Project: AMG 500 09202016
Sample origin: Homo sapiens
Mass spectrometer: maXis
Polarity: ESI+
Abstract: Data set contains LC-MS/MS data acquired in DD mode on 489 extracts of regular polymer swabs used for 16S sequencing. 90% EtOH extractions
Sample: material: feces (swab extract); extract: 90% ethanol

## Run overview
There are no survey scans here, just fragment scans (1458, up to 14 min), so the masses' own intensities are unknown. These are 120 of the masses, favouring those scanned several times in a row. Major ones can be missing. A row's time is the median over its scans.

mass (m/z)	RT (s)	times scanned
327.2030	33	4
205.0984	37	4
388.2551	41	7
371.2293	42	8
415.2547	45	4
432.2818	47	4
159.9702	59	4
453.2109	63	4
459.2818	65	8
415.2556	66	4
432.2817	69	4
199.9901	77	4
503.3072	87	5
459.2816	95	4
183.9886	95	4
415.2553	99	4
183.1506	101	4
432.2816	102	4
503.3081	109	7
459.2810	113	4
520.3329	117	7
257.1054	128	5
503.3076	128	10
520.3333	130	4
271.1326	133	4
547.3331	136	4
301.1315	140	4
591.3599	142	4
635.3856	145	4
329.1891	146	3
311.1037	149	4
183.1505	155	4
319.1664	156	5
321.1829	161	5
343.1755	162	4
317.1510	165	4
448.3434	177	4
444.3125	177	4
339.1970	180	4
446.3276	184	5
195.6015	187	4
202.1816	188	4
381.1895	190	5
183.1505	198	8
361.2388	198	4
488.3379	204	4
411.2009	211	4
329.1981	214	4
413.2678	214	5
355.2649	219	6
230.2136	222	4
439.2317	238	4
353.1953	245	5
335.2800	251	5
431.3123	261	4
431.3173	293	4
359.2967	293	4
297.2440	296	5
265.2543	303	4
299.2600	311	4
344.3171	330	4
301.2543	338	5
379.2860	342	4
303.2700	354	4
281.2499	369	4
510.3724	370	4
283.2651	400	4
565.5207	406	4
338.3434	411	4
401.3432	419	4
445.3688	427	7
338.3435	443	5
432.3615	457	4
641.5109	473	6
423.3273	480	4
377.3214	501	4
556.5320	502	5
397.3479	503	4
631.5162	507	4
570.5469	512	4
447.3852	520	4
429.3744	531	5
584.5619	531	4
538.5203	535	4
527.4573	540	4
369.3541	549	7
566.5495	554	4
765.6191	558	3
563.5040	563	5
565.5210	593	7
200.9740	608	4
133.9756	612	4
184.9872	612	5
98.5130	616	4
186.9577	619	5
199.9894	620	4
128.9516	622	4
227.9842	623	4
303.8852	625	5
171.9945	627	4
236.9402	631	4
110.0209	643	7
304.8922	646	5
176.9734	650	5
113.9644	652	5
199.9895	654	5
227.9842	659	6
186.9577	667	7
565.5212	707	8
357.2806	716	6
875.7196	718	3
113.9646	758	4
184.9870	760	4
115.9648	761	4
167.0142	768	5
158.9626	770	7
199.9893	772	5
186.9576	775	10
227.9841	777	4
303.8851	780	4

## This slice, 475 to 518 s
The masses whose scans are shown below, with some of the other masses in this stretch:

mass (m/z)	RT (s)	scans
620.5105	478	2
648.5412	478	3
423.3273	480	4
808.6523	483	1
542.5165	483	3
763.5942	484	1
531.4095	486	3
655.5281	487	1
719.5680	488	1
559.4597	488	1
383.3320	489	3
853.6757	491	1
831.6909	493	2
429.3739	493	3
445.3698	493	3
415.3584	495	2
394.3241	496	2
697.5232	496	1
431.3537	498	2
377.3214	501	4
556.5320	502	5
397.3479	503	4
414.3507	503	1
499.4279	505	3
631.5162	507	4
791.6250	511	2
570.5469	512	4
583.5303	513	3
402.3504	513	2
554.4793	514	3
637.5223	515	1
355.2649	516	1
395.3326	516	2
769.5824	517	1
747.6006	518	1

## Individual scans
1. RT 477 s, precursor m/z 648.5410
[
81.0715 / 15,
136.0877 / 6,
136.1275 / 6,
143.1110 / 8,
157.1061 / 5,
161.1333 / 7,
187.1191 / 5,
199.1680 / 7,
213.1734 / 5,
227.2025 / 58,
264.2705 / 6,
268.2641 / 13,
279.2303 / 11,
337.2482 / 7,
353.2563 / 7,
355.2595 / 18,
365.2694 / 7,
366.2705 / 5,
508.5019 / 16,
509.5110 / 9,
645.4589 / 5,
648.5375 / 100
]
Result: By mass alone: 161.1333 C12H17+, 81.0715 C6H9+. No formula scored well. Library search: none.

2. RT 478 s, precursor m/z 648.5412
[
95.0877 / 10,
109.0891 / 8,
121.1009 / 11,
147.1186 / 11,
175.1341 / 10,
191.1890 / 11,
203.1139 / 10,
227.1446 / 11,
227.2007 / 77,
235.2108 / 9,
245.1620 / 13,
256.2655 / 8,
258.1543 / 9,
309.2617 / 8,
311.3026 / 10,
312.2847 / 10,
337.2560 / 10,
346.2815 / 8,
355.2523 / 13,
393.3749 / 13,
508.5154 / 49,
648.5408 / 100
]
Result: By mass alone: 147.1186 C11H15+. No formula scored well. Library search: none.

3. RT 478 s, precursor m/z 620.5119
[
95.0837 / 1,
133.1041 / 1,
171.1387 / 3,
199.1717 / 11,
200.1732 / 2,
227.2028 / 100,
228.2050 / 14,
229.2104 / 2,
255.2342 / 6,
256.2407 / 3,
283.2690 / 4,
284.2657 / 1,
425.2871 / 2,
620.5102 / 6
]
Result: Tentatively CCCCCCCCCCCC(=O)OCCOCCOCCOCCOCCOC(=O)CCCCCCCCCCC or a related isomer (C34H66O8, [M+NH4]+). Class: Fatty Acyls.
Peaks: m/z 199.1717 C12H23O2+; m/z 227.2028 C14H27O2+; m/z 255.2342 C16H31O2+; m/z 620.5102 C34H70NO8+ precursor

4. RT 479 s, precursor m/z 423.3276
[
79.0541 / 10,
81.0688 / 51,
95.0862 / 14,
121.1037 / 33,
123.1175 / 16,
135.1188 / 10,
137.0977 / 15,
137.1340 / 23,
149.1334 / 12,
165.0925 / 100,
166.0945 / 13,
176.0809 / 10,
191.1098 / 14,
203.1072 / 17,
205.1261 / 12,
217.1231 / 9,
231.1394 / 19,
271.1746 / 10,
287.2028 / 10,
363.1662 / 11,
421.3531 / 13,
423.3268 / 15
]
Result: Ion formula probably C29H43O2+.
Peaks: m/z 79.0541 C6H7+; m/z 95.0862 C7H11+; m/z 123.1175 C9H15+; m/z 135.1188 C10H15+; m/z 137.0977 C9H13O+; m/z 137.1340 C10H17+; m/z 149.1334 C11H17+; m/z 165.0925 C10H13O2+; m/z 203.1072 C13H15O2+; m/z 217.1231 C14H17O2+; m/z 231.1394 C15H19O2+; m/z 287.2028 C19H27O2+; m/z 423.3268 C29H43O2+ precursor
Structure candidates, most likely first: Vatiquinone, CC(C)=CCCC(C)=CCCC(C)=CCCC(C)(O)CCC1=C(C)C(=O)C(C)=C(C)C1=O as [M+H-H2O]+, p=0.07; CC(C=CC1C(C)CCCC1(C)C)=CC=CC1(C)CCc2c(C)c(O)c(C)c(C)c2O1 as [M+H]+, p=0.06; CC(C)=CCCC(C)=CCCC(C)=CC=CC1(C)CCc2c(C)c(O)c(C)c(C)c2O1 as [M+H]+ (in silico), p=0.04; something else, p=0.83

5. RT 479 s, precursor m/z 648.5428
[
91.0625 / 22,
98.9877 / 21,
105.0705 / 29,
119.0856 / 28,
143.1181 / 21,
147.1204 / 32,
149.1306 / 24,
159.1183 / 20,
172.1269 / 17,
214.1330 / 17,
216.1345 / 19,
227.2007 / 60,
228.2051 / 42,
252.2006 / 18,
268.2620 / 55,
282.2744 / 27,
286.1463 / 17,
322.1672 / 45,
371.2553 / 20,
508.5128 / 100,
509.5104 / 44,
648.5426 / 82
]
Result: By mass alone: 159.1183 C12H15+, 105.0705 C8H9+. No formula scored well. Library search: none.

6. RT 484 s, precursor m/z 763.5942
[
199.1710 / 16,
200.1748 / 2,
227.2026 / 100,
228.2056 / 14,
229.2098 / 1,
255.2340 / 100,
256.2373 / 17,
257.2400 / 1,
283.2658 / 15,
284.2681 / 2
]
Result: Ion formula probably C42H83O11+. This ion alone may not settle the call.
Peaks: m/z 199.1710 C12H23O2+; m/z 227.2026 C14H27O2+; m/z 255.2340 C16H31O2+; m/z 283.2658 C18H35O2+

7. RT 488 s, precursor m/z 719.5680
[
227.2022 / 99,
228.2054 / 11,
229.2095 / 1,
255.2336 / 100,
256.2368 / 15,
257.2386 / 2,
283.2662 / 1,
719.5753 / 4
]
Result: Ion formula probably C40H79O10+. This ion alone may not settle the call.
Peaks: m/z 227.2022 C14H27O2+; m/z 255.2336 C16H31O2+; m/z 719.5753 C40H79O10+ precursor

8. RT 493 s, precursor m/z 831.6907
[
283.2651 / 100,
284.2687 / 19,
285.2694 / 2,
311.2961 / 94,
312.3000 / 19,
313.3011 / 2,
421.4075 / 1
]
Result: Ion formula probably C48H95O10+. This ion alone may not settle the call.
Peaks: m/z 283.2651 C18H35O2+; m/z 311.2961 C20H39O2+

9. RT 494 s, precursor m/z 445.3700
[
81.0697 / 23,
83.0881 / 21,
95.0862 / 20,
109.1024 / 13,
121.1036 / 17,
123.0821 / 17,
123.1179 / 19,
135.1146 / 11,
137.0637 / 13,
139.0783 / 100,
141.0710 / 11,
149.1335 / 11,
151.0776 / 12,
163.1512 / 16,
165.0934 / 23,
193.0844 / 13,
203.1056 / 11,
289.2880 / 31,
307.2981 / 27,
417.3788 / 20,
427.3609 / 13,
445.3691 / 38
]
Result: Ion formula probably C29H49O3+.

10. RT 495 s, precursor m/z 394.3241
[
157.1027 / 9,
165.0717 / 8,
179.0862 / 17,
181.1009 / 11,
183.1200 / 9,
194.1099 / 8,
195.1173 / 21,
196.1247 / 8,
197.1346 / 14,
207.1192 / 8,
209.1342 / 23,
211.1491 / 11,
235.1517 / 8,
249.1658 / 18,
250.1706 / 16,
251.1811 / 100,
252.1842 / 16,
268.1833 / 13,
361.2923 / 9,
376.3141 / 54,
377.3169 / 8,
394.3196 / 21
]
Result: Neutral losses: H2O to 376.3141. By mass alone: 157.1027 C12H13+. No formula scored well. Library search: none.

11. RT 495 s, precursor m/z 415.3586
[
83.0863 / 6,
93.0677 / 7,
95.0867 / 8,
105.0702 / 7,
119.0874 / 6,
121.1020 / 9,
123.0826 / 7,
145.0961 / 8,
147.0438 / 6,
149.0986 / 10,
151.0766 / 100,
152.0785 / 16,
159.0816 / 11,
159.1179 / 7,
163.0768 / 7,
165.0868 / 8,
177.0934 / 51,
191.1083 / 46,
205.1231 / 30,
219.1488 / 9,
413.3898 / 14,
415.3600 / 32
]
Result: Ion formula probably C28H47O2+. Class: Prenol lipids.
Peaks: m/z 83.0863 C6H11+; m/z 95.0867 C7H11+; m/z 105.0702 C8H9+; m/z 119.0874 C9H11+; m/z 121.1020 C9H13+; m/z 123.0826 C8H11O+; m/z 147.0438 C9H7O2+; m/z 151.0766 C9H11O2+; m/z 159.0816 C11H11O+; m/z 159.1179 C12H15+; m/z 163.0768 C10H11O2+; m/z 177.0934 C11H13O2+; m/z 191.1083 C12H15O2+; m/z 205.1231 C13H17O2+; m/z 415.3600 C28H47O2+ precursor
Structure candidates for C28H46O2 [M+H]+, most likely first: CC(=CCCC1(C)CCc2cc(O)c(C)c(C)c2O1)CCCC(C)CCCC(C)C, p=0.14; CC(C)=CCCC(C)CCCC(C)CCCC1(C)CCc2cc(O)c(C)c(C)c2O1, p=0.13; CC(=CCCC(C)CCCC1(C)CCc2cc(O)c(C)c(C)c2O1)CCCC(C)C, p=0.09; CC(=CCCC(C)CCCC1(C)CCc2c(C)c(O)cc(C)c2O1)CCCC(C)C, p=0.08; CC(=CCCC1(C)CCc2c(C)c(O)cc(C)c2O1)CCCC(C)CCCC(C)C, p=0.06; something else, p=0.50

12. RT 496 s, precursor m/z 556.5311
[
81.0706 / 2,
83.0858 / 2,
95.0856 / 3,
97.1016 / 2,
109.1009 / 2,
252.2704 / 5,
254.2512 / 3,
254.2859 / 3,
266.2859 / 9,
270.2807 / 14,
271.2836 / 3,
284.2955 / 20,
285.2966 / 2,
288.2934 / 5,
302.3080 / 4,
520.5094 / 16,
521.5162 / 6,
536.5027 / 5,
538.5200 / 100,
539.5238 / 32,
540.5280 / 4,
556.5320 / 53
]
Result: Probably Cer 34:0;O3, C34H69NO4, as [M+H]+.
Peaks: m/z 252.2704 C17H34N+; m/z 266.2859 C18H36N+; m/z 270.2807 C17H36NO+; m/z 284.2955 C18H38NO+; m/z 288.2934 C17H38NO2+; m/z 520.5094 C34H66NO2+ (loss of 2 H2O); m/z 538.5200 C34H68NO3+ (loss of H2O); m/z 556.5320 C34H70NO4+ precursor

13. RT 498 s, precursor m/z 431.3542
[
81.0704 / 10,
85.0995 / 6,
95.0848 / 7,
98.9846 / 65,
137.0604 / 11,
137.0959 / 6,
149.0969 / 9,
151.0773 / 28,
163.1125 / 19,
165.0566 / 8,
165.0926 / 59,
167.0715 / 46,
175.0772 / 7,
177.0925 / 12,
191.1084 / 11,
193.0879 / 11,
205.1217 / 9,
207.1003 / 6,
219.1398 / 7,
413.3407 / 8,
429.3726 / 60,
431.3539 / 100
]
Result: Ion formula probably C28H47O3+. A better scan would help confirm this.
Peaks: m/z 81.0704 C6H9+; m/z 95.0848 C7H11+; m/z 137.0604 C8H9O2+; m/z 137.0959 C9H13O+; m/z 149.0969 C10H13O+; m/z 151.0773 C9H11O2+; m/z 163.1125 C11H15O+; m/z 165.0566 C9H9O3+; m/z 165.0926 C10H13O2+; m/z 167.0715 C9H11O3+; m/z 175.0772 C11H11O2+; m/z 177.0925 C11H13O2+; m/z 191.1084 C12H15O2+; m/z 193.0879 C11H13O3+; m/z 205.1217 C13H17O2+; m/z 219.1398 C14H19O2+; m/z 413.3407 C28H45O2+ (loss of H2O); m/z 431.3539 C28H47O3+ precursor

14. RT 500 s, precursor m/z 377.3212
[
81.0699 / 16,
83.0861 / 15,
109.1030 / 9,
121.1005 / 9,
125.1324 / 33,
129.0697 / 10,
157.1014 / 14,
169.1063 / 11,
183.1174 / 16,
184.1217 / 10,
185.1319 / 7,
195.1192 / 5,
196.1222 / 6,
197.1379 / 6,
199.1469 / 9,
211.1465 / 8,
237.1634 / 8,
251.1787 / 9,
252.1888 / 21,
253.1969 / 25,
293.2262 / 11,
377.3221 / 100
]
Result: Ion formula probably C28H41+.
Peaks: m/z 81.0699 C6H9+; m/z 83.0861 C6H11+; m/z 109.1030 C8H13+; m/z 121.1005 C9H13+; m/z 125.1324 C9H17+; m/z 129.0697 C10H9+; m/z 157.1014 C12H13+; m/z 183.1174 C14H15+; m/z 185.1319 C14H17+; m/z 195.1192 C15H15+; m/z 237.1634 C18H21+; m/z 251.1787 C19H23+; m/z 253.1969 C19H25+; m/z 293.2262 C22H29+ (loss of C6H12); m/z 377.3221 C28H41+ precursor
Structure candidates for C28H44O2 [M+H-2H2O]+, most likely first: 5,6-Epoxyergosterol, CC(C)C(C)C=CC(C)C1CCC2C3=CC4OC45CC(O)CCC5(C)C3CCC21C, p=0.20; 1alpha-hydroxyvitamin D2, C=C1C(=CC=C2CCCC3(C)C2CCC3C(C)C=CC(C)C(C)C)CC(O)CC1O, p=0.05; something else, p=0.75

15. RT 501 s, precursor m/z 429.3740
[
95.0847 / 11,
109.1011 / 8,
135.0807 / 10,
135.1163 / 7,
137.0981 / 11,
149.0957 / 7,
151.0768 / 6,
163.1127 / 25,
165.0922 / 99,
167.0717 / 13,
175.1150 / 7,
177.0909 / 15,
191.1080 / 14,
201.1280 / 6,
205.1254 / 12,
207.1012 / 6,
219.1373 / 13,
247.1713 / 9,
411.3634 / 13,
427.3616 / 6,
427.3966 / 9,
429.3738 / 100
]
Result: The ion is C29H49O2+. A better scan would help confirm this.
Peaks: m/z 95.0847 C7H11+; m/z 109.1011 C8H13+; m/z 135.0807 C9H11O+; m/z 135.1163 C10H15+; m/z 137.0981 C9H13O+; m/z 149.0957 C10H13O+; m/z 151.0768 C9H11O2+; m/z 163.1127 C11H15O+; m/z 165.0922 C10H13O2+; m/z 177.0909 C11H13O2+; m/z 191.1080 C12H15O2+; m/z 201.1280 C14H17O+; m/z 205.1254 C13H17O2+; m/z 219.1373 C14H19O2+; m/z 247.1713 C16H23O2+; m/z 411.3634 C29H47O+ (loss of H2O); m/z 429.3738 C29H49O2+ precursor

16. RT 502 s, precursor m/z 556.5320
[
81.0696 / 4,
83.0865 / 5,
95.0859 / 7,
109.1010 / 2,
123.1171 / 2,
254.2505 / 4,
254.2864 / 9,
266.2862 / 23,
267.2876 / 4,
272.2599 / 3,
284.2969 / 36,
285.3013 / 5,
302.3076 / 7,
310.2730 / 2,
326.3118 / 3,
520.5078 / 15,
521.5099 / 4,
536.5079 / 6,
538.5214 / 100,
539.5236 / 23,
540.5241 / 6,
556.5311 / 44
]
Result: Probably Cer 34:0;O3, C34H69NO4, as [M+H]+.
Peaks: m/z 81.0696 C6H9+; m/z 83.0865 C6H11+; m/z 95.0859 C7H11+; m/z 254.2505 C16H32NO+; m/z 254.2864 C17H36N+; m/z 266.2862 C18H36N+; m/z 284.2969 C18H38NO+; m/z 302.3076 C18H40NO2+; m/z 520.5078 C34H66NO2+ (loss of 2 H2O); m/z 538.5214 C34H68NO3+ (loss of H2O); m/z 556.5311 C34H70NO4+ precursor

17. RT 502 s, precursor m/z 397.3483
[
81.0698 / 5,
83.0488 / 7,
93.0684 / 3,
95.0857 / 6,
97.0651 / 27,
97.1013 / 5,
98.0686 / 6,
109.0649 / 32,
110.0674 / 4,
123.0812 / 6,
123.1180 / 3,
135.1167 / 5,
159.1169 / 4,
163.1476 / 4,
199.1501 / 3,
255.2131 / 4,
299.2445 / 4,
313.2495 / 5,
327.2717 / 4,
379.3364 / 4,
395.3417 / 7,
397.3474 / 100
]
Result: Ion formula probably C28H45O+. Class: Steroids and steroid derivatives.
Peaks: m/z 81.0698 C6H9+; m/z 83.0488 C5H7O+; m/z 95.0857 C7H11+; m/z 97.0651 C6H9O+; m/z 97.1013 C7H13+; m/z 109.0649 C7H9O+; m/z 123.0812 C8H11O+; m/z 123.1180 C9H15+; m/z 135.1167 C10H15+; m/z 159.1169 C12H15+; m/z 199.1501 C15H19+; m/z 255.2131 C19H27+; m/z 327.2717 C23H35O+ (loss of C5H10); m/z 379.3364 C28H43+ (loss of H2O)
Structure candidates for C28H44O [M+H]+, most likely first: C=CC(C)CCCC(C)C1CCC2C3CCC4=CC(=O)CCC4(C)C3CCC12C, p=0.14; CC(C)C(C)C=CC(C)C1CCC2C3CCC4=CC(=O)CCC4(C)C3CCC12C, p=0.10; C=C(C)C(C)CCC(C)C1CCC2C3CCC4=CC(=O)CCC4(C)C3CCC12C, p=0.09; CC(C)=C(C)CCC(C)C1CCC2C3CCC4=CC(=O)CCC4(C)C3CCC12C, p=0.06; something else, p=0.61

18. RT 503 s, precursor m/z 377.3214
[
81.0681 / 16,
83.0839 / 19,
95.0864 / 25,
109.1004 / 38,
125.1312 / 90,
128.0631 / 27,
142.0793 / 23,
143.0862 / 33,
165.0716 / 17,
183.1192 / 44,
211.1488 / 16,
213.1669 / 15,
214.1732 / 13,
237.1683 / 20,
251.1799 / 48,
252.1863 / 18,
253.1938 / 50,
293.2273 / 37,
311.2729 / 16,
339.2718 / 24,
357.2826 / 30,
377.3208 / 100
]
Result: The ion is C28H41+. A better scan would help confirm this.

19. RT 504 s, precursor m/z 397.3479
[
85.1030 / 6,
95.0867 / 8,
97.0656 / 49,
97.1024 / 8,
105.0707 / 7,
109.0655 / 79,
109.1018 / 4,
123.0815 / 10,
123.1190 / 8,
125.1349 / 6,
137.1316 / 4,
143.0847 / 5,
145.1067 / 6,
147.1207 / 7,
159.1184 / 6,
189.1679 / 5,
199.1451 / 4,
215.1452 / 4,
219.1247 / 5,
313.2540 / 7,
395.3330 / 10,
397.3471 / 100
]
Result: Tentatively CC(C)C(C)C=CC(C)C1CCC2C3CCC4=CC(=O)CCC4(C)C3CCC12C (C28H44O, [M+H]+). Class: Steroids and steroid derivatives.
Peaks: m/z 85.1030 C6H13+; m/z 95.0867 C7H11+; m/z 97.0656 C6H9O+; m/z 97.1024 C7H13+; m/z 105.0707 C8H9+; m/z 109.0655 C7H9O+; m/z 109.1018 C8H13+; m/z 123.0815 C8H11O+; m/z 123.1190 C9H15+; m/z 159.1184 C12H15+; m/z 215.1452 C15H19O+; m/z 313.2540 C22H33O+ (loss of C6H12); m/z 397.3471 C28H45O+ precursor
Structure candidates for C28H44O [M+H]+, most likely first: CC(C)C(C)C=CC(C)C1CCC2C3CCC4=CC(=O)CCC4(C)C3CCC12C, p=0.52; CCC(C=CCC1CCC2C3CCC4=CC(=O)CCC4(C)C3CCC12C)C(C)C, p=0.08; C=CC(C)CCCC(C)C1CCC2C3CCC4=CC(=O)CCC4(C)C3CCC12C, p=0.04; something else, p=0.36

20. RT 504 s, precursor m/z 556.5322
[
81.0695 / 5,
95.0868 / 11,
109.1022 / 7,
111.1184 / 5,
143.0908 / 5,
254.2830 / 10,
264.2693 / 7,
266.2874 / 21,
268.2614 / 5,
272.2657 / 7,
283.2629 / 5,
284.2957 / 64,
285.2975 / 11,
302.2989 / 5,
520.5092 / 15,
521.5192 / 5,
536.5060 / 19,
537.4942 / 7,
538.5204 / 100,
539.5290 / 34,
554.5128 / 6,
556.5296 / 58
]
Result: Probably Cer 34:0;O3, C34H69NO4, as [M+H]+.
Peaks: m/z 81.0695 C6H9+; m/z 95.0868 C7H11+; m/z 109.1022 C8H13+; m/z 111.1184 C8H15+; m/z 264.2693 C18H34N+; m/z 266.2874 C18H36N+; m/z 283.2629 C18H35O2+; m/z 284.2957 C18H38NO+; m/z 520.5092 C34H66NO2+ (loss of 2 H2O); m/z 538.5204 C34H68NO3+ (loss of H2O); m/z 556.5296 C34H70NO4+ precursor

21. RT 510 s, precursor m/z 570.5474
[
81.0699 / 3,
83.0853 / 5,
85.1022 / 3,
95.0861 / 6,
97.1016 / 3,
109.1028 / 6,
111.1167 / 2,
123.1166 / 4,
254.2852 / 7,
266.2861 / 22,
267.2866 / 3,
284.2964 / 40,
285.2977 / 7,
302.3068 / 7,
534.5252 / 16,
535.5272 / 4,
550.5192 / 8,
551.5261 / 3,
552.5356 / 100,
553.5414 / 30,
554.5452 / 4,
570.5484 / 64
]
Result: Tentatively the lipid Cer 35:0;O3 (C35H71NO4, [M+H]+).
Peaks: m/z 83.0853 C6H11+; m/z 95.0861 C7H11+; m/z 109.1028 C8H13+; m/z 254.2852 C17H36N+; m/z 266.2861 C18H36N+; m/z 284.2964 C18H38NO+; m/z 302.3068 C18H40NO2+; m/z 534.5252 C35H68NO2+ (loss of 2 H2O); m/z 552.5356 C35H70NO3+ (loss of H2O)

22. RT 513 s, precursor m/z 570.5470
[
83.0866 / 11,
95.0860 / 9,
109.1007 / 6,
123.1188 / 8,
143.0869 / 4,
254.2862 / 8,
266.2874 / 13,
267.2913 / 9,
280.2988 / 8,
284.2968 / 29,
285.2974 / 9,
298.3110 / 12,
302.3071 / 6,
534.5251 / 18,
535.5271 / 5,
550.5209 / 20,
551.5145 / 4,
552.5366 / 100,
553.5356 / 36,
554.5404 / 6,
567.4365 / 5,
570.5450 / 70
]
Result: Tentatively the lipid Cer 35:0;O3 (C35H71NO4, [M+H]+).
Peaks: m/z 83.0866 C6H11+; m/z 95.0860 C7H11+; m/z 109.1007 C8H13+; m/z 123.1188 C9H15+; m/z 143.0869 C11H11+; m/z 254.2862 C17H36N+; m/z 266.2874 C18H36N+; m/z 284.2968 C18H38NO+; m/z 298.3110 C19H40NO+; m/z 302.3071 C18H40NO2+; m/z 534.5251 C35H68NO2+ (loss of 2 H2O); m/z 552.5366 C35H70NO3+ (loss of H2O); m/z 570.5450 C35H72NO4+ precursor

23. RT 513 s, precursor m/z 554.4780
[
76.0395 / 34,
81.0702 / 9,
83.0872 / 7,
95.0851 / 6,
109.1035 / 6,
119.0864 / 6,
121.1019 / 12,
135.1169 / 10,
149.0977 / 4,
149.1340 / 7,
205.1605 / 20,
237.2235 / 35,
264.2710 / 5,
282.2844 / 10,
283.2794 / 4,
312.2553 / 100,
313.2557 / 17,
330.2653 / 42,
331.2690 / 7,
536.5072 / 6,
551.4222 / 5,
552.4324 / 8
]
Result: C33H64NO5+; most likely C33H63NO5 as [M+H]+. No structure assigned.
Peaks: m/z 76.0395 C2H6NO2+; m/z 81.0702 C6H9+; m/z 83.0872 C6H11+; m/z 95.0851 C7H11+; m/z 119.0864 C9H11+; m/z 121.1019 C9H13+; m/z 135.1169 C10H15+; m/z 149.0977 C10H13O+; m/z 149.1340 C11H17+; m/z 205.1605 C14H21O+; m/z 237.2235 C16H29O+; m/z 264.2710 C18H34N+; m/z 312.2553 C18H34NO3+; m/z 330.2653 C18H36NO4+
Structure candidates for C33H63NO5 [M+H]+, most likely first: Topostin B-553, CCCCCCCCCCCCCC(CC(=O)NCC(=O)O)OC(=O)CCCCCCCCCCCC(C)C, p=0.17; CC(C)CCCCCCCCCCCC(=O)OC(CCCCCCCCCCC(C)C)CC(=O)NCC(=O)O, p=0.14; something else, p=0.69

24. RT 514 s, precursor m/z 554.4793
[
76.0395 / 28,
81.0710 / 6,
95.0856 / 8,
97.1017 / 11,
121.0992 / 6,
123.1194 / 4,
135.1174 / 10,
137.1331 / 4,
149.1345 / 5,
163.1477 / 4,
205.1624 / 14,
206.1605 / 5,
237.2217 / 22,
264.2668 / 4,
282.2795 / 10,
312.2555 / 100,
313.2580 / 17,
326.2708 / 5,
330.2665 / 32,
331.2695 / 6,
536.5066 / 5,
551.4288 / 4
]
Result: C33H64NO5+; most likely C33H63NO5 as [M+H]+. No structure assigned.
Peaks: m/z 76.0395 C2H6NO2+; m/z 81.0710 C6H9+; m/z 95.0856 C7H11+; m/z 97.1017 C7H13+; m/z 135.1174 C10H15+; m/z 137.1331 C10H17+; m/z 149.1345 C11H17+; m/z 163.1477 C12H19+; m/z 237.2217 C16H29O+; m/z 282.2795 C18H36NO+; m/z 312.2555 C18H34NO3+; m/z 326.2708 C19H36NO3+; m/z 330.2665 C18H36NO4+
Structure candidates for C33H63NO5 [M+H]+, most likely first: Topostin B-553, CCCCCCCCCCCCCC(CC(=O)NCC(=O)O)OC(=O)CCCCCCCCCCCC(C)C, p=0.17; CC(C)CCCCCCCCCCCC(=O)OC(CCCCCCCCCCC(C)C)CC(=O)NCC(=O)O, p=0.14; something else, p=0.69

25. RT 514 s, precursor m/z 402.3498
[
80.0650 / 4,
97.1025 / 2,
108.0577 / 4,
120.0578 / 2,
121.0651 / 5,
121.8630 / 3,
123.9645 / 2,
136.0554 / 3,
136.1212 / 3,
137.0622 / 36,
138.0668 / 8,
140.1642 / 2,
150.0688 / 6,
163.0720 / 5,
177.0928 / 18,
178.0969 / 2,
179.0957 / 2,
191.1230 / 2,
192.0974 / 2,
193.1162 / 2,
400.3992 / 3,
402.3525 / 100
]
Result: By mass alone: 97.1025 C7H13+. No formula scored well. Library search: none.

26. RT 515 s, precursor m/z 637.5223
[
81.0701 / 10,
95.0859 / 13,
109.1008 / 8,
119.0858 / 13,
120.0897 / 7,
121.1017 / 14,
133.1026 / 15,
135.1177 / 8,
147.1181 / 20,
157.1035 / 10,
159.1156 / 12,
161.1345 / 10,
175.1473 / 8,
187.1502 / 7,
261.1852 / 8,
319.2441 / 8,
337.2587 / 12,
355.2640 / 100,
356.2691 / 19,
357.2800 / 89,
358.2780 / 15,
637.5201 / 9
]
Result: Likely CCCCCC=CCC=CCCCCCCCC(=O)OC1CCC2(C)C(CCC3C2CC(O)C2(C)C(C(C)CCC(=O)O)CCC32)C1 or a close isomer (C42H70O5, [M+H-H2O]+).
Peaks: m/z 81.0701 C6H9+; m/z 95.0859 C7H11+; m/z 109.1008 C8H13+; m/z 119.0858 C9H11+; m/z 121.1017 C9H13+; m/z 133.1026 C10H13+; m/z 135.1177 C10H15+; m/z 147.1181 C11H15+; m/z 157.1035 C12H13+; m/z 161.1345 C12H17+; m/z 187.1502 C14H19+; m/z 261.1852 C17H25O2+; m/z 319.2441 C24H31+; m/z 355.2640 C24H35O2+; m/z 357.2800 C24H37O2+; m/z 637.5201 C42H69O4+ precursor
Structure candidates for C42H70O5 [M+H-H2O]+, most likely first: CCCCCC=CCC=CCCCCCCCC(=O)OC1CCC2(C)C(CCC3C2CC(O)C2(C)C(C(C)CCC(=O)O)CCC32)C1, p=0.34; CCCCCC=CCC=CCCCCCCCC(=O)OC1CCC2(C)C(C1)CC(O)C1C2CCC2(C)C(C(C)CCC(=O)O)CCC12 (in silico), p=0.07; something else, p=0.59

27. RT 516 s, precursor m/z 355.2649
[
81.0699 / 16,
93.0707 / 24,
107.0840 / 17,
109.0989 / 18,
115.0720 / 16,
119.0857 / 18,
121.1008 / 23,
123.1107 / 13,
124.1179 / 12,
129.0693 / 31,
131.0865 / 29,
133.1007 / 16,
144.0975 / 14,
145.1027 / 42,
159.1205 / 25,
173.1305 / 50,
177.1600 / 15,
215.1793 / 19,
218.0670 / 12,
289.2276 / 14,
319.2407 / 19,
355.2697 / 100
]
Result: By mass alone: 145.1027 C11H13+, 131.0865 C10H11+, 93.0707 C7H9+. No formula scored well. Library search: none.

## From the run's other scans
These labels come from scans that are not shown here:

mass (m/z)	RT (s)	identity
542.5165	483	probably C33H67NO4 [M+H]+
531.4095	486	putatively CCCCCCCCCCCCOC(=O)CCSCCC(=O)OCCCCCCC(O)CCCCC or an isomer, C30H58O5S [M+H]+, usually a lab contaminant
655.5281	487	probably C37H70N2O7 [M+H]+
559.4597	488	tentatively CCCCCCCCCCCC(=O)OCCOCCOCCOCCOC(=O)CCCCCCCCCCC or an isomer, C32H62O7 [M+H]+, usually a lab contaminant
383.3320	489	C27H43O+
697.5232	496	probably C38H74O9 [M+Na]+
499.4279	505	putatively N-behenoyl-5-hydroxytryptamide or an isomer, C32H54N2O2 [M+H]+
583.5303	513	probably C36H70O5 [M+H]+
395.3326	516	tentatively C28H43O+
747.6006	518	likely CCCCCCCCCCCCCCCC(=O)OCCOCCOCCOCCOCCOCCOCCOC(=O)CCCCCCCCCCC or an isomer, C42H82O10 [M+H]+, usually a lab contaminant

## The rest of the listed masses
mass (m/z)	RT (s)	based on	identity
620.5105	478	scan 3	tentatively CCCCCCCCCCCC(=O)OCCOCCOCCOCCOCCOC(=O)CCCCCCCCCCC or an isomer, C34H66O8 [M+NH4]+, usually a lab contaminant
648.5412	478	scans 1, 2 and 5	not assigned
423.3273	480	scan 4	tentatively C29H43O2+
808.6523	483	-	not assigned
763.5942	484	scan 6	tentatively C42H83O11+
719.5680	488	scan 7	tentatively C40H79O10+
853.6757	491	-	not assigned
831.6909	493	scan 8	tentatively C48H95O10+
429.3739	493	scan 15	probably C29H49O2+
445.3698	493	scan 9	tentatively C29H49O3+
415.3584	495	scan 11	tentatively C28H47O2+
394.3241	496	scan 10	not assigned
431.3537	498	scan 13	tentatively C28H47O3+
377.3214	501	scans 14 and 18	tentatively C28H41+
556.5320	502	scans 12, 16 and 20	likely Cer 34:0;O3, C34H69NO4 [M+H]+
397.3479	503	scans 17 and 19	tentatively CC(C)C(C)C=CC(C)C1CCC2C3CCC4=CC(=O)CCC4(C)C3CCC12C, C28H44O [M+H]+
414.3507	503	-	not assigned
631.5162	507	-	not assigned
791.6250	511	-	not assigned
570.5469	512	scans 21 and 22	tentatively Cer 35:0;O3, C35H71NO4 [M+H]+
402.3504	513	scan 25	not assigned
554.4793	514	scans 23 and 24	probably C33H63NO5 [M+H]+
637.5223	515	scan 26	likely CCCCCC=CCC=CCCCCCCCC(=O)OC1CCC2(C)C(CCC3C2CC(O)C2(C)C(C(C)CCC(=O)O)CCC32)C1 or an isomer, C42H70O5 [M+H-H2O]+
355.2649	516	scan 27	not assigned
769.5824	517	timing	probably [M+Na]+ of the molecule that gives 747.6006 (C42H82O10), usually a lab contaminant

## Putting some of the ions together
- At 518 s, 2 masses probably come from one molecule, likely CCCCCCCCCCCCCCCC(=O)OCCOCCOCCOCCOCCOCCOCCOC(=O)CCCCCCCCCCC or an isomer (C42H82O10), usually a lab contaminant: 747.6006 [M+H]+ and 769.5824 [M+Na]+.